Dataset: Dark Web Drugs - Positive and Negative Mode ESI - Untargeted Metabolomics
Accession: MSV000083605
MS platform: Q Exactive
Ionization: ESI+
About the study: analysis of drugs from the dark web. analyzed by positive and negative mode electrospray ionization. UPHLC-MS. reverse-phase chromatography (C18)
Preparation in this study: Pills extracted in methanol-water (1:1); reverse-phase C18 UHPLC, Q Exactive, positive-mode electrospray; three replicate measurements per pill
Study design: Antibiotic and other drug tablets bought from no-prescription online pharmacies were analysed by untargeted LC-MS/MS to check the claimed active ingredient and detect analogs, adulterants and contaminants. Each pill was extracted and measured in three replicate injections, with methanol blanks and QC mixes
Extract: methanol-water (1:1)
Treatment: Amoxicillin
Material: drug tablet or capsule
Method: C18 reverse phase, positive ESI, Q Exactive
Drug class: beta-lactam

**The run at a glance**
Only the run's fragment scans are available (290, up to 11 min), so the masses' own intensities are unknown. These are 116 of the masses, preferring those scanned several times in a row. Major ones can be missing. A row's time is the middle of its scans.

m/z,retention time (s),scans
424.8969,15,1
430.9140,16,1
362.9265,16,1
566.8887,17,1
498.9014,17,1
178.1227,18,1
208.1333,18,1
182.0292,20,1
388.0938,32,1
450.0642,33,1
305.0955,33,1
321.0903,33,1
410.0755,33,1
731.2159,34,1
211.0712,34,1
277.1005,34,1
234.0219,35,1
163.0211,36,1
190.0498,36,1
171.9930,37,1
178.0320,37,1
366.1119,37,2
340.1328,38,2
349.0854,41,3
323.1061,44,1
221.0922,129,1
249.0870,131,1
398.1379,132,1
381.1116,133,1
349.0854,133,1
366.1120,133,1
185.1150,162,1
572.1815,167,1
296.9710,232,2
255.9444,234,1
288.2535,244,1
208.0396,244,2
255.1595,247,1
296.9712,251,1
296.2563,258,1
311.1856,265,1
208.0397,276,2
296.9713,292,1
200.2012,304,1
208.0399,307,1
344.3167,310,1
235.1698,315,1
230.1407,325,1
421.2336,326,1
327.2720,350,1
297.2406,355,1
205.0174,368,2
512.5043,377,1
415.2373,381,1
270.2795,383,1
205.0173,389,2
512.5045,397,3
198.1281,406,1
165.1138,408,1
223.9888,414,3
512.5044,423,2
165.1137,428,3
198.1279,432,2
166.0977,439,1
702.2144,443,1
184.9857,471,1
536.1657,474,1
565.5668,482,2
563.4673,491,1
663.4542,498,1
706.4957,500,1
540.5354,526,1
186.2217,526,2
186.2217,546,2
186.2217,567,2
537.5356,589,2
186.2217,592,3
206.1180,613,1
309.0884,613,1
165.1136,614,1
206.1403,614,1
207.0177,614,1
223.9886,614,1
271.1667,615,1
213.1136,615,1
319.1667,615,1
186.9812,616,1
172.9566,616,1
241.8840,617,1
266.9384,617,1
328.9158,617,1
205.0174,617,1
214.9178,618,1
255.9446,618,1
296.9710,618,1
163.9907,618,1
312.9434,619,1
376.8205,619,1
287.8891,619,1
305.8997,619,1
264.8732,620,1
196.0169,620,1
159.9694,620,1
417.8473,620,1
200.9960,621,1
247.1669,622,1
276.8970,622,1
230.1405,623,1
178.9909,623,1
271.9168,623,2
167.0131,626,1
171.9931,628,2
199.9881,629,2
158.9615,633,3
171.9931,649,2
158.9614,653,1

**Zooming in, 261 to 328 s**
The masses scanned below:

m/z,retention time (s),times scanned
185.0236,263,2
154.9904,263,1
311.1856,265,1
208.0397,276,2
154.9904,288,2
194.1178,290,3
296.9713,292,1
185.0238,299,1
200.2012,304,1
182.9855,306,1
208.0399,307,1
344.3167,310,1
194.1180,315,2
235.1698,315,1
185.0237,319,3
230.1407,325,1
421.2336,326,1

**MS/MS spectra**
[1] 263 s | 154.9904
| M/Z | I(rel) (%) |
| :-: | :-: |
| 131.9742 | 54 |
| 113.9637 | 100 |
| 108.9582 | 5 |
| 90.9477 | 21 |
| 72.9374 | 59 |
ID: Likely inorganic or metal-containing ion.

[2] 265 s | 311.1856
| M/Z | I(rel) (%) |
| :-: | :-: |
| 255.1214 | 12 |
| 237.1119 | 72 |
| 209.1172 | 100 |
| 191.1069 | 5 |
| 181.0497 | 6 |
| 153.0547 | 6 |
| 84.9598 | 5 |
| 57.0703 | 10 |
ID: Likely formula C17H26O5 ([M+H]+, ion C17H27O5+).
Peak formulas, by exact mass: 255.1214 C13H19O5+ (C4H8 lost); 237.1119 C13H17O4+ (C4H10O lost); 209.1172 C12H17O3+; 191.1069 C12H15O2+; 181.0497 C9H9O4+; 153.0547 C8H9O3+; 57.0703 C4H9+

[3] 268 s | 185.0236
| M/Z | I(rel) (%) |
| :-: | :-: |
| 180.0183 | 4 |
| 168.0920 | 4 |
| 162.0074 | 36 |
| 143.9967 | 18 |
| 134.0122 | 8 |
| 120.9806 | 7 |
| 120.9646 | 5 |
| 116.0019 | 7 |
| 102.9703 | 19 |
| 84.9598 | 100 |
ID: Reads as calcium adduct ion (CaC5H9N2O3+).

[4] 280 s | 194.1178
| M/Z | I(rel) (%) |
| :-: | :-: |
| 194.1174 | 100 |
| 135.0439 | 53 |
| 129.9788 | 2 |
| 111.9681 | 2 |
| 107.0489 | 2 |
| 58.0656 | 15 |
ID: [M]+ of C11H16NO2; best candidate, uncertain: (4-carboxyphenyl)methyl-trimethylazanium, C[N+](C)(C)Cc1ccc(C(=O)O)cc1.
Ranked candidates for C11H16NO2 [M]+: (4-carboxyphenyl)methyl-trimethylazanium, C[N+](C)(C)Cc1ccc(C(=O)O)cc1 58%; (3-carboxyphenyl)methyl-trimethylazanium, C[N+](C)(C)Cc1cccc(C(=O)O)c1 6%; none of these 36%
Peak formulas, by exact mass: 194.1174 precursor; 135.0439 C8H7O2+ (C3H9N lost); 107.0489 C7H7O+ (C4H9NO lost); 58.0656 C3H8N+

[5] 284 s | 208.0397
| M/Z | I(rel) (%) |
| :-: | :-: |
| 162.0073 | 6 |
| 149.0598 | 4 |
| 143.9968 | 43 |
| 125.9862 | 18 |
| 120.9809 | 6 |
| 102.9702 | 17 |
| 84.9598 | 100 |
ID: Likely inorganic or metal-containing ion.

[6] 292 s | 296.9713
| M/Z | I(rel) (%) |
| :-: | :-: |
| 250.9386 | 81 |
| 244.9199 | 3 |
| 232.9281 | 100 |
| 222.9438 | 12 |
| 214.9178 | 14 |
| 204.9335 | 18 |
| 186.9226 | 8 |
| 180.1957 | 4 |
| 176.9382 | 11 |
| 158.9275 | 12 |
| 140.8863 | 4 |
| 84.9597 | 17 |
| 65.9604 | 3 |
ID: Likely inorganic or metal-containing ion.

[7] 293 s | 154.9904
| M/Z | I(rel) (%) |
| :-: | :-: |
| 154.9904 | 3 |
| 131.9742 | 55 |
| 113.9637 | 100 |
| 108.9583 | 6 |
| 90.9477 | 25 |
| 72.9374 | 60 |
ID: Likely inorganic or metal-containing ion.

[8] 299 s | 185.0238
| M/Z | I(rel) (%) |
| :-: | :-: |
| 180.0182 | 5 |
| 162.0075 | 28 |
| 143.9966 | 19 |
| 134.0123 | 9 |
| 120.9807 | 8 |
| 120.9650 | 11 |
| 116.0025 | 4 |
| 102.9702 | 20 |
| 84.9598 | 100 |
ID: Reads as calcium adduct ion (CaC5H9N2O3+).

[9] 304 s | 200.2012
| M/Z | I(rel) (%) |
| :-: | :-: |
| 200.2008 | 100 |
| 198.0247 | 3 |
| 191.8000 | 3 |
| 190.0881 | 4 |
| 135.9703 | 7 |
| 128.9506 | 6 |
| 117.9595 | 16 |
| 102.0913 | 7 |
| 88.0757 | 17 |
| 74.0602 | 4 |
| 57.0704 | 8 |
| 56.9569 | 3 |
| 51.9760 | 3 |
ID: [M+H]+ of C12H25NO; probably Dodecanamide, CCCCCCCCCCCC(N)=O or a near isomer.

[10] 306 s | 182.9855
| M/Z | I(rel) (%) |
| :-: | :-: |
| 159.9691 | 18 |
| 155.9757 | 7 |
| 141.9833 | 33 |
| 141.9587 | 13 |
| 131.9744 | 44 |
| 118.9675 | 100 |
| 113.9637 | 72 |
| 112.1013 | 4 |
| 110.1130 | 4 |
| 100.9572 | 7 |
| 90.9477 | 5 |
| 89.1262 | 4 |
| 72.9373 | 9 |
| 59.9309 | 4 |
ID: Likely inorganic or metal-containing ion.

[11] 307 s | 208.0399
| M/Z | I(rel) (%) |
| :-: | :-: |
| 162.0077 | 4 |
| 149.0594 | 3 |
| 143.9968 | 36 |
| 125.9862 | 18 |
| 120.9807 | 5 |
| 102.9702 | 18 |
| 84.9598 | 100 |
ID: Reads as calcium adduct ion (CaC7H10N3O2+).

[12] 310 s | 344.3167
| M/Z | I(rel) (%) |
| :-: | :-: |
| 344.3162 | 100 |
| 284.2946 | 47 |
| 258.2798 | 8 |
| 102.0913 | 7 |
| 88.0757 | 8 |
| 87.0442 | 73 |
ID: Likely formula C20H41NO3 ([M+H]+, ion C20H42NO3+).
Ranked candidates for C20H41NO3 [M+H]+: CCCCCCCCCCCCCCN(CCO)CCOC(C)=O (in silico) 19%; none of these 81%
Peak formulas, by exact mass: 344.3162 precursor; 284.2946 C18H38NO+ (C2H4O2 lost); 258.2798 C16H36NO+ (C4H6O2 lost); 102.0913 C5H12NO+; 88.0757 C4H10NO+; 87.0442 C4H7O2+

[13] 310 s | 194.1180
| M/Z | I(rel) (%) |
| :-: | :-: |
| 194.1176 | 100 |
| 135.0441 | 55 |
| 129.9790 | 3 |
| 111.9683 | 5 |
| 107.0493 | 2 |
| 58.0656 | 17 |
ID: [M]+ of C11H16NO2; best candidate, uncertain: (4-carboxyphenyl)methyl-trimethylazanium, C[N+](C)(C)Cc1ccc(C(=O)O)cc1.
Ranked candidates for C11H16NO2 [M]+: (4-carboxyphenyl)methyl-trimethylazanium, C[N+](C)(C)Cc1ccc(C(=O)O)cc1 58%; (3-carboxyphenyl)methyl-trimethylazanium, C[N+](C)(C)Cc1cccc(C(=O)O)c1 6%; none of these 36%
Peak formulas, by exact mass: 194.1176 precursor; 135.0441 C8H7O2+ (C3H9N lost); 107.0493 C7H7O+ (C4H9NO lost); 58.0656 C3H8N+

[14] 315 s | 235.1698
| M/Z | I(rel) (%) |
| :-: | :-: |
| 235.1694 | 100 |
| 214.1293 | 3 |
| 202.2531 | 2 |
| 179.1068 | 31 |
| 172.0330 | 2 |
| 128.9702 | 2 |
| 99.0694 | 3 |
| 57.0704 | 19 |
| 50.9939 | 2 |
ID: [M+H]+ of C15H22O2; best candidate, uncertain: 3,5-Ditert-butyl-4-hydroxybenzaldehyde, CC(C)(C)c1cc(C=O)cc(C(C)(C)C)c1O.
Ranked candidates for C15H22O2 [M+H]+: 3,5-Ditert-butyl-4-hydroxybenzaldehyde, CC(C)(C)c1cc(C=O)cc(C(C)(C)C)c1O 52%; 3,5-Di-tert-butylsalicylaldehyde, CC(C)(C)c1cc(C=O)c(O)c(C(C)(C)C)c1 4%; none of these 44%
Peak formulas, by exact mass: 235.1694 precursor; 179.1068 C11H15O2+ (C4H8 lost); 57.0704 C4H9+

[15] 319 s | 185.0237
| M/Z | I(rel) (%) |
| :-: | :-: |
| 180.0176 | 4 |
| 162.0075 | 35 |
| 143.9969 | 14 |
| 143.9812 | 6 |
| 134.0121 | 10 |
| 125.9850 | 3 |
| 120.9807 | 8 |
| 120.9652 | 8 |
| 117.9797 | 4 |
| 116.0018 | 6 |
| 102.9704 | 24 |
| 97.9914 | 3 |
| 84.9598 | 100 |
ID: Reads as calcium adduct ion (CaC5H9N2O3+).

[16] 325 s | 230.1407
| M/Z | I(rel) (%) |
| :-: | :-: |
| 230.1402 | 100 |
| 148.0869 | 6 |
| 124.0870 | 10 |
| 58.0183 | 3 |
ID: Ion formula C12H16N5+; adduct and structure open. A better scan would help confirm this.
Peak formulas, by exact mass: 230.1402 precursor; 148.0869 C8H10N3+ (C4H6N2 lost); 124.0870 C6H10N3+

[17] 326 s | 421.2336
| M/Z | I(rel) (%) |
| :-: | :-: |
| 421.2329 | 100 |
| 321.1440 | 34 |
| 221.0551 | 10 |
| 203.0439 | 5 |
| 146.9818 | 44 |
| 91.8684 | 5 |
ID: [M+Na]+ of C18H39O7P; best candidate, uncertain: Tri(butoxyethyl)phosphate, CCCCOCCOP(=O)(OCCOCCCC)OCCOCCCC.
Ranked candidates for C18H39O7P [M+Na]+: Tri(butoxyethyl)phosphate, CCCCOCCOP(=O)(OCCOCCCC)OCCOCCCC 70%; none of these 30%
Peak formulas, by exact mass: 421.2329 precursor; 321.1440 C12H27NaO6P+; 221.0551 C6H15NaO5P+; 203.0439 C6H13NaO4P+; 146.9818 C2H5NaO4P+

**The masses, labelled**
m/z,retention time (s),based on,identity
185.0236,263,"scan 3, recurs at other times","probably a calcium adduct ion (perhaps background, or a peak's tail)"
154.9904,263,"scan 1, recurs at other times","probably an inorganic or metal-containing ion (perhaps background, or a peak's tail)"
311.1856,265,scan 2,probably C17H26O5 [M+H]+
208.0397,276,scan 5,probably an inorganic or metal-containing ion
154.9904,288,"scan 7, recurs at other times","probably an inorganic or metal-containing ion (perhaps background, or a peak's tail)"
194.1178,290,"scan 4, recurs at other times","tentatively (4-carboxyphenyl)methyl-trimethylazanium, C11H16NO2 [M]+, usually a lab contaminant (perhaps background, or a peak's tail)"
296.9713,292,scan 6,probably an inorganic or metal-containing ion
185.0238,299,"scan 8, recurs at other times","probably a calcium adduct ion (perhaps background, or a peak's tail)"
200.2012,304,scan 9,"likely Dodecanamide or an isomer, C12H25NO [M+H]+, usually a lab contaminant"
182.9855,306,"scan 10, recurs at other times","probably an inorganic or metal-containing ion (perhaps background, or a peak's tail)"
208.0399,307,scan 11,probably a calcium adduct ion
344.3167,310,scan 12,probably C20H41NO3 [M+H]+
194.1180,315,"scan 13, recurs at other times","tentatively (4-carboxyphenyl)methyl-trimethylazanium, C11H16NO2 [M]+, usually a lab contaminant (perhaps background, or a peak's tail)"
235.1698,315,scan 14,"tentatively 3,5-Ditert-butyl-4-hydroxybenzaldehyde, C15H22O2 [M+H]+, usually a lab contaminant"
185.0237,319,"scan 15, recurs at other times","probably a calcium adduct ion (perhaps background, or a peak's tail)"
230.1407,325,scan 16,probably C12H16N5+
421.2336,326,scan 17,"tentatively Tri(butoxyethyl)phosphate, C18H39O7P [M+Na]+, usually a lab contaminant"